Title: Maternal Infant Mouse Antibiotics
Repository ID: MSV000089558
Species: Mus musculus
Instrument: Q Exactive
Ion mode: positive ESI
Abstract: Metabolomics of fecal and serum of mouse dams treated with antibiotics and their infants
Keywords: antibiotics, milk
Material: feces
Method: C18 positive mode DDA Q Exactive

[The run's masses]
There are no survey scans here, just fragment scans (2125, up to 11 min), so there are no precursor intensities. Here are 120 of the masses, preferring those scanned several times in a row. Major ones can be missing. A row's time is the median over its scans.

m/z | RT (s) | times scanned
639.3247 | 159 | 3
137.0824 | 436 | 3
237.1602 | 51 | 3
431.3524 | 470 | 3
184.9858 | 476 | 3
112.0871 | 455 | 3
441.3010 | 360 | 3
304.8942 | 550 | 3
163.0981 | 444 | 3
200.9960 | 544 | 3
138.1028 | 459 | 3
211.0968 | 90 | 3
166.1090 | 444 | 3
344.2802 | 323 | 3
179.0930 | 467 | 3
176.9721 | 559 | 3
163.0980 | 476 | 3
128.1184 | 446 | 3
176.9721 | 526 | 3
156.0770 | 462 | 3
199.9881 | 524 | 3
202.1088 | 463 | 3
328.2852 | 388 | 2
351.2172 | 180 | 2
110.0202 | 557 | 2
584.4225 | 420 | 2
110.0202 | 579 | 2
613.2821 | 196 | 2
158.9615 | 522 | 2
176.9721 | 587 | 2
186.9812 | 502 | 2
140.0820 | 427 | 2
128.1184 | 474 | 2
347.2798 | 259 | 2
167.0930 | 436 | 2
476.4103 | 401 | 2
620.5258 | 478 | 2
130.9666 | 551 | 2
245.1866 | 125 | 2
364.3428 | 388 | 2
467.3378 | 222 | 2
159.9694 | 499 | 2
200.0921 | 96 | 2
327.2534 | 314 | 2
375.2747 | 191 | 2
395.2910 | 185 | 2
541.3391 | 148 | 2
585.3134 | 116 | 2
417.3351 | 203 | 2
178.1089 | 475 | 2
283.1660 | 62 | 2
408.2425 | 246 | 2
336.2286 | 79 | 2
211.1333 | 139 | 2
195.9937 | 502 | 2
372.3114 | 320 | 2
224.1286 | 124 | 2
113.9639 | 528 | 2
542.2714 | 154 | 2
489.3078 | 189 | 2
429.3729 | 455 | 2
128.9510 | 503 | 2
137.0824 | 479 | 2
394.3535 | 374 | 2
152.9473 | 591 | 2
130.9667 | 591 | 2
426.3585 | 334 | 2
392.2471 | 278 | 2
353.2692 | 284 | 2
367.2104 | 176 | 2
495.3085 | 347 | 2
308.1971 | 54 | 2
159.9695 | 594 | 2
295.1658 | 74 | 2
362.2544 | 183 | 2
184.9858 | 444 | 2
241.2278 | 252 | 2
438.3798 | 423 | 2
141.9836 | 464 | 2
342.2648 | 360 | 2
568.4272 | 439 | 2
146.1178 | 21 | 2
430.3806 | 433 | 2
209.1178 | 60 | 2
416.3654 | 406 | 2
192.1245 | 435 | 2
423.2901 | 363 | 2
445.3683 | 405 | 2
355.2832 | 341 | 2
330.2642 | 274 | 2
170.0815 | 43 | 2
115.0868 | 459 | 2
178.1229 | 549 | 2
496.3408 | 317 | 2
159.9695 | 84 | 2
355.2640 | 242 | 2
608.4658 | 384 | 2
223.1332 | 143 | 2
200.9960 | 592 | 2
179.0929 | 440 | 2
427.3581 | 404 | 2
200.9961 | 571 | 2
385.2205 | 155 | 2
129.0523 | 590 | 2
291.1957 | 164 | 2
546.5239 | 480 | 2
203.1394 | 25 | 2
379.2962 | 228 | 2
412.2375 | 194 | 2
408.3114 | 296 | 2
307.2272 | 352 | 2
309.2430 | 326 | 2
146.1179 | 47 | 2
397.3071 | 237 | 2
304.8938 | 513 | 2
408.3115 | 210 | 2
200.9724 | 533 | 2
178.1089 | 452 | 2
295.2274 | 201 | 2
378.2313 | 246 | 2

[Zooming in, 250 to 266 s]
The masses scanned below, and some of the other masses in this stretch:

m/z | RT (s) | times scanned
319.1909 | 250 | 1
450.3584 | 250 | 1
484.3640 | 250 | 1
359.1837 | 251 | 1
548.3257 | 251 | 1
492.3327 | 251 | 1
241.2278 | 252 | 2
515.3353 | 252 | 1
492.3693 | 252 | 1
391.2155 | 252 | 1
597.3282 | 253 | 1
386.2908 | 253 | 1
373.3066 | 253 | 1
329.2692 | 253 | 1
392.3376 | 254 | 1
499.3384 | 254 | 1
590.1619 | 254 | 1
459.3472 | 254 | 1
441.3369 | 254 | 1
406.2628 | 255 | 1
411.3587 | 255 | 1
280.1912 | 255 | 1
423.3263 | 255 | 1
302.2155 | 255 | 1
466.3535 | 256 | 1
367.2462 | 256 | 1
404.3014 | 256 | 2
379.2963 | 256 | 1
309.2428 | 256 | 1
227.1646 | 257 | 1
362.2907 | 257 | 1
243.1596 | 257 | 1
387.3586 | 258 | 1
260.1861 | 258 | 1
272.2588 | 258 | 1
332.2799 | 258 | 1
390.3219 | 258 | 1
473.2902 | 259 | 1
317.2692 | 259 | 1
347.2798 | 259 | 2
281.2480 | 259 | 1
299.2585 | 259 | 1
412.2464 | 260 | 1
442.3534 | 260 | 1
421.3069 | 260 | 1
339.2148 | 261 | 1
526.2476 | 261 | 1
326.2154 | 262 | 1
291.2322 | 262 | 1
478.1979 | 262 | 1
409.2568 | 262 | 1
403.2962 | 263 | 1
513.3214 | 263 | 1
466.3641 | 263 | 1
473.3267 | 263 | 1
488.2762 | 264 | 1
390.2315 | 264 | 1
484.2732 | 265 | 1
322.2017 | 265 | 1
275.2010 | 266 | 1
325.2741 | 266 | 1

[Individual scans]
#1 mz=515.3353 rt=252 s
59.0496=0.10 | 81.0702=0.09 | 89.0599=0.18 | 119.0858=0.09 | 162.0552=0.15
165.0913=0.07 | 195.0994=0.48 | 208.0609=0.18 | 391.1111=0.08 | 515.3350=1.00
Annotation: Best ion formula, uncertain: C29H48NaO6+. This scan alone may not settle the call. Estimated probability 0.74.
Fragment ions: 515.3350 C29H48NaO6+ (precursor) | 195.0994 C9H16NaO3+ | 165.0913 C10H13O2+ | 119.0858 C9H11+ | 81.0702 C6H9+ | 59.0496 C3H7O+

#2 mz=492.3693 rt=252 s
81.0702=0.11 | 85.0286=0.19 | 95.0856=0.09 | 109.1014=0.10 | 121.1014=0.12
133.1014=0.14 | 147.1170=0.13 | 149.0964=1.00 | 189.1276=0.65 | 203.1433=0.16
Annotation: Best ion formula, uncertain: C29H50NO5+. Estimated probability 0.78.
Fragment ions: 203.1433 C14H19O+ | 189.1276 C13H17O+ | 149.0964 C10H13O+ | 147.1170 C11H15+ | 133.1014 C10H13+ | 109.1014 C8H13+ | 95.0856 C7H11+ | 85.0286 C4H5O2+ | 81.0702 C6H9+

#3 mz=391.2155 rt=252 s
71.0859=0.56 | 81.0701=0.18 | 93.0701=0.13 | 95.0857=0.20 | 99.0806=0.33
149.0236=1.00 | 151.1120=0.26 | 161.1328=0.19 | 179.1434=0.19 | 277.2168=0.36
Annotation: Ranked ion formulas (unconfirmed): C19H35O6S+ 0.30. Low-mass fragments fit 161.1328 C12H17+, 151.1120 C10H15O+, 99.0806 C6H11O+, 95.0857 C7H11+, 93.0701 C7H9+, 81.0701 C6H9+, 71.0859 C5H11+.

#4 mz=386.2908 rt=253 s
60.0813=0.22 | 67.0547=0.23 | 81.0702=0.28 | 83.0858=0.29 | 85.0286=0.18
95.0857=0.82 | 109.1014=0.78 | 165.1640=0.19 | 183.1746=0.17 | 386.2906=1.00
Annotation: The ion is C21H40NO5+. Estimated probability 1.00.
Fragment ions: 386.2906 C21H40NO5+ (precursor) | 183.1746 C12H23O+ | 165.1640 C12H21+ | 109.1014 C8H13+ | 95.0857 C7H11+ | 85.0286 C4H5O2+ | 83.0858 C6H11+ | 81.0702 C6H9+ | 67.0547 C5H7+ | 60.0813 C3H10N+

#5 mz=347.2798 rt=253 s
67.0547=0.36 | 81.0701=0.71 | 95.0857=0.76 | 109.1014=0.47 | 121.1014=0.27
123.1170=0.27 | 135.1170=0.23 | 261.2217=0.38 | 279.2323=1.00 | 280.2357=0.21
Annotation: C19H39O5+; most likely C19H38O5 as [M+H]+. No structure assigned. Estimated probability 0.99. Likely class: Fatty Acyls.
Fragment ions: 279.2323 C18H31O2+ | 261.2217 C18H29O+ | 135.1170 C10H15+ | 123.1170 C9H15+ | 109.1014 C8H13+ | 95.0857 C7H11+ | 81.0701 C6H9+ | 67.0547 C5H7+
Candidates for C19H38O5 [M+H]+, with the chance of each: methyl 9,10,18-trihydroxyoctadecanoate, COC(=O)CCCCCCCC(O)C(O)CCCCCCCCO: 4% | 9,18-dihydroxy-10-methoxyoctadecanoic acid, COC(CCCCCCCCO)C(O)CCCCCCCC(=O)O: 4% | 10,18-dihydroxy-9-methoxyoctadecanoic acid, COC(CCCCCCCC(=O)O)C(O)CCCCCCCCO: 4% | not listed: 88%

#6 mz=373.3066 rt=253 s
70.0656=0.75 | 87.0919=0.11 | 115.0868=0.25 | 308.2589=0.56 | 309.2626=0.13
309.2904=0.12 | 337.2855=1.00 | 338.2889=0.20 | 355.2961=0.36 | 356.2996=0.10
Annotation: C20H41N2O4+; most likely C20H40N2O4 as [M+H]+. No structure assigned. Estimated probability 0.97.
Fragment ions: 355.2961 C20H39N2O3+ (loss of H2O) | 337.2855 C20H37N2O2+ (loss of 2 H2O) | 309.2904 C19H37N2O+ (loss of CH2O2 + H2O) | 308.2589 C19H34NO2+ | 115.0868 C5H11N2O+ | 87.0919 C4H11N2+ | 70.0656 C4H8N+

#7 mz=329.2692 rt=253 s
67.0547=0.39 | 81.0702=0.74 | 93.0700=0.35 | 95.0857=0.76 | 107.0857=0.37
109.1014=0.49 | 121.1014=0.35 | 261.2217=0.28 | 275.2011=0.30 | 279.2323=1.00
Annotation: Level 3: related to the [M+H]+ ion of 8-hydroxy-8-(3-octyloxiran-2-yl)octanoic acid, CCCCCCCCC1OC1C(O)CCCCCCC(=O)O, with +CH2 (+14.0157 Da). That gives C19H36O4 ([M+H]+). The formula is firmer than the structure.
Fragment ions: 279.2323 C18H31O2+ | 261.2217 C18H29O+ | 109.1014 C8H13+ | 107.0857 C8H11+ | 95.0857 C7H11+ | 93.0700 C7H9+ | 81.0702 C6H9+

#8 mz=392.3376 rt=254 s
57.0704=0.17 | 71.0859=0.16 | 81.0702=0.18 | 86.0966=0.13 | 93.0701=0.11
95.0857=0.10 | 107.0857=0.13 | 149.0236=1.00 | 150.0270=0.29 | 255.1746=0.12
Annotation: Low-mass fragments fit 107.0857 C8H11+, 95.0857 C7H11+, 93.0701 C7H9+, 86.0966 C5H12N+, 81.0702 C6H9+, 71.0859 C5H11+, 57.0704 C4H9+.

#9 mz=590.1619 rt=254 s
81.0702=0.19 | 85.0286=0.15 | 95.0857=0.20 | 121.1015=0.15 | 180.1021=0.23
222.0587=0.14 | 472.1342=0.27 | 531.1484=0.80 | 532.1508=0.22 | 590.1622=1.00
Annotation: Low-mass fragments fit 95.0857 C7H11+, 85.0286 C4H5O2+, 81.0702 C6H9+.

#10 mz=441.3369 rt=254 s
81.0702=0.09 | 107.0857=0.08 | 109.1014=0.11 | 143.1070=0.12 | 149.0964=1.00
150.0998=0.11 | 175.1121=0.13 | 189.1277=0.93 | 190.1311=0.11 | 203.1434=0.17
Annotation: The ion is C29H45O3+. Estimated probability 0.93.
Fragment ions: 203.1434 C14H19O+ | 189.1277 C13H17O+ | 175.1121 C12H15O+ | 149.0964 C10H13O+ | 143.1070 C8H15O2+ | 109.1014 C8H13+ | 107.0857 C8H11+ | 81.0702 C6H9+

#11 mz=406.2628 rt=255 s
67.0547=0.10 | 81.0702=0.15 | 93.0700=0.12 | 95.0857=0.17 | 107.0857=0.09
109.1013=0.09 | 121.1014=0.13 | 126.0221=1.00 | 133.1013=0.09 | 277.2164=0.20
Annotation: C20H40NO5S+; most likely C20H39NO5S as [M+H]+. No structure assigned. Estimated probability 0.89.
Fragment ions: 277.2164 C18H29O2+ | 133.1013 C10H13+ | 126.0221 C2H8NO3S+ | 109.1013 C8H13+ | 107.0857 C8H11+ | 95.0857 C7H11+ | 93.0700 C7H9+ | 81.0702 C6H9+ | 67.0547 C5H7+

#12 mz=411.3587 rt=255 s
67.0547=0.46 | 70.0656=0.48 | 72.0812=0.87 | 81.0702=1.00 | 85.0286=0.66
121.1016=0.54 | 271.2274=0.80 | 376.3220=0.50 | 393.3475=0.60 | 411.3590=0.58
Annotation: Best ion formula, uncertain: C24H47N2O3+. Estimated probability 0.54.
Fragment ions: 411.3590 C24H47N2O3+ (precursor) | 393.3475 C24H45N2O2+ (loss of H2O) | 376.3220 C24H42NO2+ (loss of H2O + NH3) | 271.2274 C16H31O3+ | 85.0286 C4H5O2+ | 81.0702 C6H9+ | 72.0812 C4H10N+ | 70.0656 C4H8N+ | 67.0547 C5H7+

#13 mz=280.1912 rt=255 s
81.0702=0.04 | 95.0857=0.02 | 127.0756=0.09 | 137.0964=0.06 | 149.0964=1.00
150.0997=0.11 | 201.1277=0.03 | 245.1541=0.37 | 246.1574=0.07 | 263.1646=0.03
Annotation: The ion is C16H26NO3+. Estimated probability 1.00.
Fragment ions: 245.1541 C16H21O2+ (loss of H2O + NH3) | 149.0964 C10H13O+ | 137.0964 C9H13O+ | 127.0756 C7H11O2+

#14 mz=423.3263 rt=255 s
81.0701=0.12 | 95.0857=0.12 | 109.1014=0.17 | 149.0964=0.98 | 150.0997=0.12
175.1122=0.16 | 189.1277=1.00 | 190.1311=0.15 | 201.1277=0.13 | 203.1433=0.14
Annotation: Best ion formula, uncertain: C29H43O2+. Estimated probability 0.84.
Fragment ions: 203.1433 C14H19O+ | 201.1277 C14H17O+ | 189.1277 C13H17O+ | 175.1122 C12H15O+ | 149.0964 C10H13O+ | 109.1014 C8H13+ | 95.0857 C7H11+ | 81.0701 C6H9+

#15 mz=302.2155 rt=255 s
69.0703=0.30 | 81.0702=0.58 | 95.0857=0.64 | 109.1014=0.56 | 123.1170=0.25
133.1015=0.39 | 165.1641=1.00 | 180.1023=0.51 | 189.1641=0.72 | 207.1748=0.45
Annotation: Best ion formula, uncertain: C16H32NO2S+. This scan alone may not settle the call. Estimated probability 0.78.
Fragment ions: 207.1748 C14H23O+ | 189.1641 C14H21+ | 165.1641 C12H21+ | 133.1015 C10H13+ | 123.1170 C9H15+ | 109.1014 C8H13+ | 95.0857 C7H11+ | 81.0702 C6H9+ | 69.0703 C5H9+

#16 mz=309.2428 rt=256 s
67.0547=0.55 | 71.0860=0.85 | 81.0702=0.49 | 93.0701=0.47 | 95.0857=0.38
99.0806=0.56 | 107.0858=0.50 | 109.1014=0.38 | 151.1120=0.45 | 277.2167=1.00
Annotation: The ion is C19H33O3+. Estimated probability 1.00.
Fragment ions: 277.2167 C18H29O2+ (loss of CH4O) | 151.1120 C10H15O+ | 109.1014 C8H13+ | 107.0858 C8H11+ | 99.0806 C6H11O+ | 95.0857 C7H11+ | 93.0701 C7H9+ | 81.0702 C6H9+ | 71.0860 C5H11+ | 67.0547 C5H7+

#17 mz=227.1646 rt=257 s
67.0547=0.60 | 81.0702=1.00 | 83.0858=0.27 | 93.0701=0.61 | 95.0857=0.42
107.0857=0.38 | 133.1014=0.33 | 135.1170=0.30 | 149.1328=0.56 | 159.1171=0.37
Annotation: The ion is C13H23O3+. Estimated probability 1.00. Likely class: Fatty Acyls.
Fragment ions: 159.1171 C12H15+ | 149.1328 C11H17+ (loss of C2H6O3) | 135.1170 C10H15+ (loss of C3H8O3) | 133.1014 C10H13+ | 107.0857 C8H11+ | 95.0857 C7H11+ | 93.0701 C7H9+ | 83.0858 C6H11+ | 81.0702 C6H9+ | 67.0547 C5H7+

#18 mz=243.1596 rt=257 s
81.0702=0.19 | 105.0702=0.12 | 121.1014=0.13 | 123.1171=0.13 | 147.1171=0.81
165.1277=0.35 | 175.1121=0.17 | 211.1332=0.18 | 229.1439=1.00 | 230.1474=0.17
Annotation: A weak lead: FA 12:2;O2 methyl ester, C13H22O4, [M+H]+. Estimated probability 0.54.
Fragment ions: 229.1439 C12H21O4+ (loss of CH2) | 211.1332 C12H19O3+ (loss of CH4O) | 175.1121 C12H15O+ | 165.1277 C11H17O+ (loss of C2H6O3) | 147.1171 C11H15+ | 123.1171 C9H15+ | 105.0702 C8H9+ | 81.0702 C6H9+

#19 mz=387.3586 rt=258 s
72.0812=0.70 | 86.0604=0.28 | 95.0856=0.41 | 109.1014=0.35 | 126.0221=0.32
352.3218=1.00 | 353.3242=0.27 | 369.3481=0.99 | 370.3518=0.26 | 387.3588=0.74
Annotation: C22H47N2O3+; most likely C22H46N2O3 as [M+H]+. No structure assigned. Estimated probability 0.90.
Fragment ions: 387.3588 C22H47N2O3+ (precursor) | 369.3481 C22H45N2O2+ (loss of H2O) | 352.3218 C22H42NO2+ (loss of H2O + NH3) | 109.1014 C8H13+ | 95.0856 C7H11+ | 86.0604 C4H8NO+ | 72.0812 C4H10N+

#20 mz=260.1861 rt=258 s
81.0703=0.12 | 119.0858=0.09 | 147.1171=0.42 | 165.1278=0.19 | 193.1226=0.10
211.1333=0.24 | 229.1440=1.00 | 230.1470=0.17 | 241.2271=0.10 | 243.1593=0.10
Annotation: Appears at about the same time as scan 18, and together they fit one molecule, C13H22O4, as [M+H]+ there and [M+NH4]+ here. So this ion is probably C13H26NO4+.
Fragment ions: 243.1593 C13H23O4+ (loss of NH3) | 229.1440 C12H21O4+ (loss of CH5N) | 211.1333 C12H19O3+ | 193.1226 C12H17O2+ | 165.1278 C11H17O+ | 147.1171 C11H15+ | 119.0858 C9H11+ | 81.0703 C6H9+

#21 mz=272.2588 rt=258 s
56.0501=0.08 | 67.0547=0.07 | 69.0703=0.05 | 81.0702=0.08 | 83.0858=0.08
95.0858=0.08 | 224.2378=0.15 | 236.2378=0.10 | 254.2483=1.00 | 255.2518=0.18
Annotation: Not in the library, but it fragments like SPB 17:1;O2 offset by -14.0157 = -CH2. That gives C16H33NO2 ([M+H]+). Reads as one CH2 fewer (demethylated form or lower homolog). The link is tentative.
Fragment ions: 254.2483 C16H32NO+ (loss of H2O) | 236.2378 C16H30N+ (loss of 2 H2O) | 224.2378 C15H30N+ (loss of CH4O2) | 95.0858 C7H11+ | 83.0858 C6H11+ | 81.0702 C6H9+ | 69.0703 C5H9+ | 67.0547 C5H7+ | 56.0501 C3H6N+

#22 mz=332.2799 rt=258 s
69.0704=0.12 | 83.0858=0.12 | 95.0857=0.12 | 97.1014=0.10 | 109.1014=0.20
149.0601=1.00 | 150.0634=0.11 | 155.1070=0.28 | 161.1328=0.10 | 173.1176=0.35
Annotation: The ion is C18H38NO4+. Estimated probability 0.99.
Fragment ions: 173.1176 C9H17O3+ | 161.1328 C12H17+ | 155.1070 C9H15O2+ | 109.1014 C8H13+ | 97.1014 C7H13+ | 95.0857 C7H11+ | 83.0858 C6H11+ | 69.0704 C5H9+

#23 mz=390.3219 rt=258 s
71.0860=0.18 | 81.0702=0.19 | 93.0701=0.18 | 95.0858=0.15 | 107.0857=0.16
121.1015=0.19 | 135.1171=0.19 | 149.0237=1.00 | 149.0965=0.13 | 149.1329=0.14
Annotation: Best ion formula, uncertain: C21H44NO5+. This spectrum alone may not be enough to confirm it. Estimated probability 0.78.
Fragment ions: 149.1329 C11H17+ | 149.0965 C10H13O+ | 135.1171 C10H15+ | 107.0857 C8H11+ | 95.0858 C7H11+ | 93.0701 C7H9+ | 81.0702 C6H9+ | 71.0860 C5H11+

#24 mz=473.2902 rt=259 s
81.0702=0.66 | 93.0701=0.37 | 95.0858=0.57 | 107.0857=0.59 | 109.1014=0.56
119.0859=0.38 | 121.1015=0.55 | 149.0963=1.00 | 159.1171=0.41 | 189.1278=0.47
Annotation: Best ion formula, uncertain: C28H41O6+. Estimated probability 0.88.
Fragment ions: 189.1278 C13H17O+ | 159.1171 C12H15+ | 149.0963 C10H13O+ | 119.0859 C9H11+ | 109.1014 C8H13+ | 107.0857 C8H11+ | 95.0858 C7H11+ | 93.0701 C7H9+ | 81.0702 C6H9+

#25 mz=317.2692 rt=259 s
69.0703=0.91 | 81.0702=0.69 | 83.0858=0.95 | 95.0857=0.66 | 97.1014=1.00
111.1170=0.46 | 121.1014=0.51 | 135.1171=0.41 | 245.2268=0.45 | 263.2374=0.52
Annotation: Likely 9,10-Dihydroxystearic acid, CCCCCCCCC(O)C(O)CCCCCCCC(=O)O or a close isomer (C18H36O4, [M+H]+). Estimated probability 0.84. Likely class: Fatty Acyls.
Fragment ions: 263.2374 C18H31O+ (loss of 3 H2O) | 245.2268 C18H29+ | 135.1171 C10H15+ | 111.1170 C8H15+ | 97.1014 C7H13+ | 95.0857 C7H11+ | 83.0858 C6H11+ | 81.0702 C6H9+ | 69.0703 C5H9+

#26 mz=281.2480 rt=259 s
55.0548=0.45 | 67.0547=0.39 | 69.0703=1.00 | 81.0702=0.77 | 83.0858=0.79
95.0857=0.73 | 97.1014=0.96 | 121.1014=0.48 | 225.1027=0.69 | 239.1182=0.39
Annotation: Comes out with scan 25, and together they fit one molecule, C18H36O4, as [M+H]+ there and [M+H-2H2O]+ here. So this ion is probably C18H33O2+.
Fragment ions: 97.1014 C7H13+ | 95.0857 C7H11+ | 83.0858 C6H11+ | 81.0702 C6H9+ | 69.0703 C5H9+ | 67.0547 C5H7+ | 55.0548 C4H7+

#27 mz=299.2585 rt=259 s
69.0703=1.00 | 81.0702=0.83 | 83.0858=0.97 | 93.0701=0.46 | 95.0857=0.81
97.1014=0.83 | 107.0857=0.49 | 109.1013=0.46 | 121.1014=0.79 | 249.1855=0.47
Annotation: Comes out with scan 25, and the two masses fit one molecule, C18H36O4, as [M+H]+ there and [M+H-H2O]+ here. That would make the ion C18H35O3+.
Fragment ions: 109.1013 C8H13+ | 107.0857 C8H11+ | 97.1014 C7H13+ | 95.0857 C7H11+ | 93.0701 C7H9+ | 83.0858 C6H11+ | 81.0702 C6H9+ | 69.0703 C5H9+

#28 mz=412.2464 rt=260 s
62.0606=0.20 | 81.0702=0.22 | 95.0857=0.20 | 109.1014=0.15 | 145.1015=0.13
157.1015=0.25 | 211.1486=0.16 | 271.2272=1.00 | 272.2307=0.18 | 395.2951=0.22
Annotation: Level 3: LPE 13:0 | C18H38NO7P | [M+H]+.
Fragment ions: 271.2272 C16H31O3+ | 211.1486 C16H19+ | 157.1015 C12H13+ | 145.1015 C11H13+ | 109.1014 C8H13+ | 95.0857 C7H11+ | 81.0702 C6H9+ | 62.0606 C2H8NO+

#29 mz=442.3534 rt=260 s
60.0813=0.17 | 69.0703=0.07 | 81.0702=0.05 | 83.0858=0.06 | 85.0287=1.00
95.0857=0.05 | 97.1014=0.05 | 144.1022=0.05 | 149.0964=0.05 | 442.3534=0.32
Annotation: Fragments are those of a acylcarnitine. Mass fits CAR 18:1;O, C25H47NO5, as [M+H]+.
Fragment ions: 442.3534 C25H48NO5+ (precursor) | 149.0964 C10H13O+ | 144.1022 C7H14NO2+ | 97.1014 C7H13+ | 95.0857 C7H11+ | 85.0287 C4H5O2+ | 83.0858 C6H11+ | 81.0702 C6H9+ | 69.0703 C5H9+ | 60.0813 C3H10N+

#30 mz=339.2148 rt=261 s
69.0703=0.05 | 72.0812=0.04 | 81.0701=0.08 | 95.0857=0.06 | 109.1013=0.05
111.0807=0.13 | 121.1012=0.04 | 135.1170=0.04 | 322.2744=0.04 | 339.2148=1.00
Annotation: C17H32NaO5+; most likely C17H32O5 as [M+Na]+. No structure assigned. This scan alone may not settle the call. Estimated probability 0.84.
Fragment ions: 339.2148 C17H32NaO5+ (precursor) | 135.1170 C10H15+ | 111.0807 C7H11O+ | 109.1013 C8H13+ | 95.0857 C7H11+ | 81.0701 C6H9+ | 69.0703 C5H9+
Candidates for C17H32O5 [M+Na]+, with the chance of each: CCC(CCC(C)O)COC(=O)CCCCCCCC(=O)O (in silico): 9% | O=C(O)CCCCCCCC(=O)OCCCCCCCCO (in silico): 5% | not listed: 86%

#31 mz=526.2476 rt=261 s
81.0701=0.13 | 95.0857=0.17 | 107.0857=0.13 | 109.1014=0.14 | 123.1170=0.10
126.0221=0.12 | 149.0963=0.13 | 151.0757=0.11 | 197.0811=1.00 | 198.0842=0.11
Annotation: Ranked ion formulas (unconfirmed): C26H40NO8S+ 0.85. If C26H40NO8S+: fragment formulas: 197.0811 C10H13O4+, 151.0757 C9H11O2+, 149.0963 C10H13O+, 126.0221 C2H8NO3S+, 123.1170 C9H15+, 109.1014 C8H13+, 107.0857 C8H11+, 95.0857 C7H11+, 81.0701 C6H9+.

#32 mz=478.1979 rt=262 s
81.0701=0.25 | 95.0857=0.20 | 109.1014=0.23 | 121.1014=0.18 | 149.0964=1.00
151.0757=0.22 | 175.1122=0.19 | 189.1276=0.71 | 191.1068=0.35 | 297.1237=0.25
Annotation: C26H28N3O6+; most likely C26H27N3O6 as [M+H]+. No structure assigned. This scan alone may not settle the call. Estimated probability 0.72.
Fragment ions: 297.1237 C17H17N2O3+ | 191.1068 C12H15O2+ | 189.1276 C13H17O+ | 175.1122 C12H15O+ | 151.0757 C9H11O2+ | 149.0964 C10H13O+ | 109.1014 C8H13+ | 95.0857 C7H11+ | 81.0701 C6H9+

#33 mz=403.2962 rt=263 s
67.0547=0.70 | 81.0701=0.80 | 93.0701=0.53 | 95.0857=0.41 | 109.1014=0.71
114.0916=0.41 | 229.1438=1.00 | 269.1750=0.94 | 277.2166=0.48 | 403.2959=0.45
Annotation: Best ion formula, uncertain: C24H39N2O3+. This ion alone may not settle the call. Estimated probability 0.85.
Fragment ions: 403.2959 C24H39N2O3+ (precursor) | 277.2166 C18H29O2+ | 114.0916 C6H12NO+ | 109.1014 C8H13+ | 95.0857 C7H11+ | 93.0701 C7H9+ | 81.0701 C6H9+ | 67.0547 C5H7+

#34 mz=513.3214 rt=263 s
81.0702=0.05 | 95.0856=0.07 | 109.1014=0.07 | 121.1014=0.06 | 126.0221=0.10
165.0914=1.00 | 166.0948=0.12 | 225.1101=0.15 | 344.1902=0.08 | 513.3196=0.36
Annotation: C29H46NaO6+; most likely C29H46O6 as [M+Na]+. No structure assigned. This ion alone may not settle the call. Estimated probability 0.83.
Fragment ions: 513.3196 C29H46NaO6+ (precursor) | 225.1101 C10H18NaO4+ | 165.0914 C10H13O2+ | 109.1014 C8H13+ | 95.0856 C7H11+ | 81.0702 C6H9+

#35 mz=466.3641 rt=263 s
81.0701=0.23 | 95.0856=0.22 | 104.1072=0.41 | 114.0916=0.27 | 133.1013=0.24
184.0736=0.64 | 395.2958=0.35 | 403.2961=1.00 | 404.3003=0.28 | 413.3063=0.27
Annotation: Low-mass fragments fit 133.1013 C10H13+, 114.0916 C6H12NO+, 104.1072 C5H14NO+, 95.0856 C7H11+, 81.0701 C6H9+. Possible markers: 104.1072 (choline).

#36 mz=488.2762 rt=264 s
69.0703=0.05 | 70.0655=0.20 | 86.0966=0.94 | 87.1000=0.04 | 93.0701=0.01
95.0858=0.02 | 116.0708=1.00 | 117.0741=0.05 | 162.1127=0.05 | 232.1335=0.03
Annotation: Best ion formula, uncertain: C26H38N3O6+. Estimated probability 0.88. Likely class: Carboxylic acids and derivatives.
Fragment ions: 162.1127 C7H16NO3+ | 116.0708 C5H10NO2+ | 86.0966 C5H12N+ | 70.0655 C4H8N+ | 69.0703 C5H9+

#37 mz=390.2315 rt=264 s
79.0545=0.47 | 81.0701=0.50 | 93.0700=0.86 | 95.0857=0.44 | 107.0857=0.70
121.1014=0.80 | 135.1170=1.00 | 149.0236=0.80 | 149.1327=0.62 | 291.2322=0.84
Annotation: Best ion formula, uncertain: C19H36NO5S+. This ion alone may not settle the call. Estimated probability 0.59.
Fragment ions: 291.2322 C19H31O2+ | 149.1327 C11H17+ | 149.0236 C8H5O3+ | 135.1170 C10H15+ | 107.0857 C8H11+ | 95.0857 C7H11+ | 93.0700 C7H9+ | 81.0701 C6H9+ | 79.0545 C6H7+

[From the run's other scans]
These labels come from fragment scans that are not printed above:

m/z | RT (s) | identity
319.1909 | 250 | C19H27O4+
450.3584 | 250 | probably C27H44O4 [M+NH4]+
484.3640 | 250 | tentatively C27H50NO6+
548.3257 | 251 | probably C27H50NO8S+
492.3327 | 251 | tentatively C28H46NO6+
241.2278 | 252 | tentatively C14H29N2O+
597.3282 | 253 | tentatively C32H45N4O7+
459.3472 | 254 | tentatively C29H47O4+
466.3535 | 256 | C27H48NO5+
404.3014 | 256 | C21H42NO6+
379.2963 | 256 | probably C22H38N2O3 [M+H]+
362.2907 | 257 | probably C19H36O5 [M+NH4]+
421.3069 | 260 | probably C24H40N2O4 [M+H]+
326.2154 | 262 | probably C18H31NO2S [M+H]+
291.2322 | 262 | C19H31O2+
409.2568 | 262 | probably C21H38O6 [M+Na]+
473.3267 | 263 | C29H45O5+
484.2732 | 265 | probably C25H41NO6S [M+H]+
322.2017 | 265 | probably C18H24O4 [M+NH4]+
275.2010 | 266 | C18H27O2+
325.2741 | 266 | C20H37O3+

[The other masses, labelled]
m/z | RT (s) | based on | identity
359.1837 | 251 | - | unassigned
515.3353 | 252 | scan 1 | tentatively C29H48NaO6+
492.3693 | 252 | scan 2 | tentatively C29H50NO5+
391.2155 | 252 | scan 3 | unassigned
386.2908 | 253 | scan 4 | C21H40NO5+
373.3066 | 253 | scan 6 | probably C20H40N2O4 [M+H]+
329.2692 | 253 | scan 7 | probably C19H36O4 [M+H]+
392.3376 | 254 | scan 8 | unassigned
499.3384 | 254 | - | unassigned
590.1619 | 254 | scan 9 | unassigned
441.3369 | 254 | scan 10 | C29H45O3+
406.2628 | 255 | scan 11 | probably C20H39NO5S [M+H]+
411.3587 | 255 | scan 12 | tentatively C24H47N2O3+
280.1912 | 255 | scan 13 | C16H26NO3+
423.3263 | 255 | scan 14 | tentatively C29H43O2+
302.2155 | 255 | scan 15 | tentatively C16H32NO2S+
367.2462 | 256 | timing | probably [M+Na]+ of the molecule that gives 362.2907 (C19H36O5)
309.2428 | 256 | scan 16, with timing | probably [M+H-2H2O]+ of the molecule that gives 362.2907 (C19H36O5)
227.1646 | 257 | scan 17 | C13H23O3+
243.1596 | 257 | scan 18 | tentatively FA 12:2;O2 methyl ester, C13H22O4 [M+H]+
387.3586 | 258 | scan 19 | probably C22H46N2O3 [M+H]+
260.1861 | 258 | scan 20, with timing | probably [M+NH4]+ of the molecule that gives 243.1596 (tentatively FA 12:2;O2 methyl ester)
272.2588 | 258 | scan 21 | probably C16H33NO2 [M+H]+
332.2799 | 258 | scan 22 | C18H38NO4+
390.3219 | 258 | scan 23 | tentatively C21H44NO5+
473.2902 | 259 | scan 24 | tentatively C28H41O6+
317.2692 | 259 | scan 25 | likely 9,10-Dihydroxystearic acid or an isomer, C18H36O4 [M+H]+
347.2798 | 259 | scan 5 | probably C19H38O5 [M+H]+
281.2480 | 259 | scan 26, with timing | probably [M+H-2H2O]+ of the molecule that gives 317.2692 (likely 9,10-Dihydroxystearic acid or an isomer)
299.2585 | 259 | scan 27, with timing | probably [M+H-H2O]+ of the molecule that gives 317.2692 (likely 9,10-Dihydroxystearic acid or an isomer)
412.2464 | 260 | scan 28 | LPE 13:0, C18H38NO7P [M+H]+
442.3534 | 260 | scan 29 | CAR 18:1;O, C25H47NO5 [M+H]+
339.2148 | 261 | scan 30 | probably C17H32O5 [M+Na]+
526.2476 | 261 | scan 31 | unassigned
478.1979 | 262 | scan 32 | probably C26H27N3O6 [M+H]+
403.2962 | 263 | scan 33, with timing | probably [M+H-H2O]+ of the molecule that gives 421.3069 (C24H40N2O4)
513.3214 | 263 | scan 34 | probably C29H46O6 [M+Na]+
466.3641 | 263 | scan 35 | unassigned
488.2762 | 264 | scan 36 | tentatively C26H38N3O6+
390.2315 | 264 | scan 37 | tentatively C19H36NO5S+

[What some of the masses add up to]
- At 257 s, 3 masses probably come from one molecule, C19H36O5: 362.2907 [M+NH4]+, 367.2462 [M+Na]+ and 309.2428 [M+H-2H2O]+.
- At 257 s, 2 masses probably come from one molecule, tentatively FA 12:2;O2 methyl ester (C13H22O4): 243.1596 [M+H]+ and 260.1861 [M+NH4]+.
- At 259 s, 3 masses probably come from one molecule, likely 9,10-Dihydroxystearic acid or an isomer (C18H36O4): 317.2692 [M+H]+, 299.2585 [M+H-H2O]+ and 281.2480 [M+H-2H2O]+.
- At 260 s, 2 masses probably come from one molecule, C24H40N2O4: 421.3069 [M+H]+ and 403.2962 [M+H-H2O]+.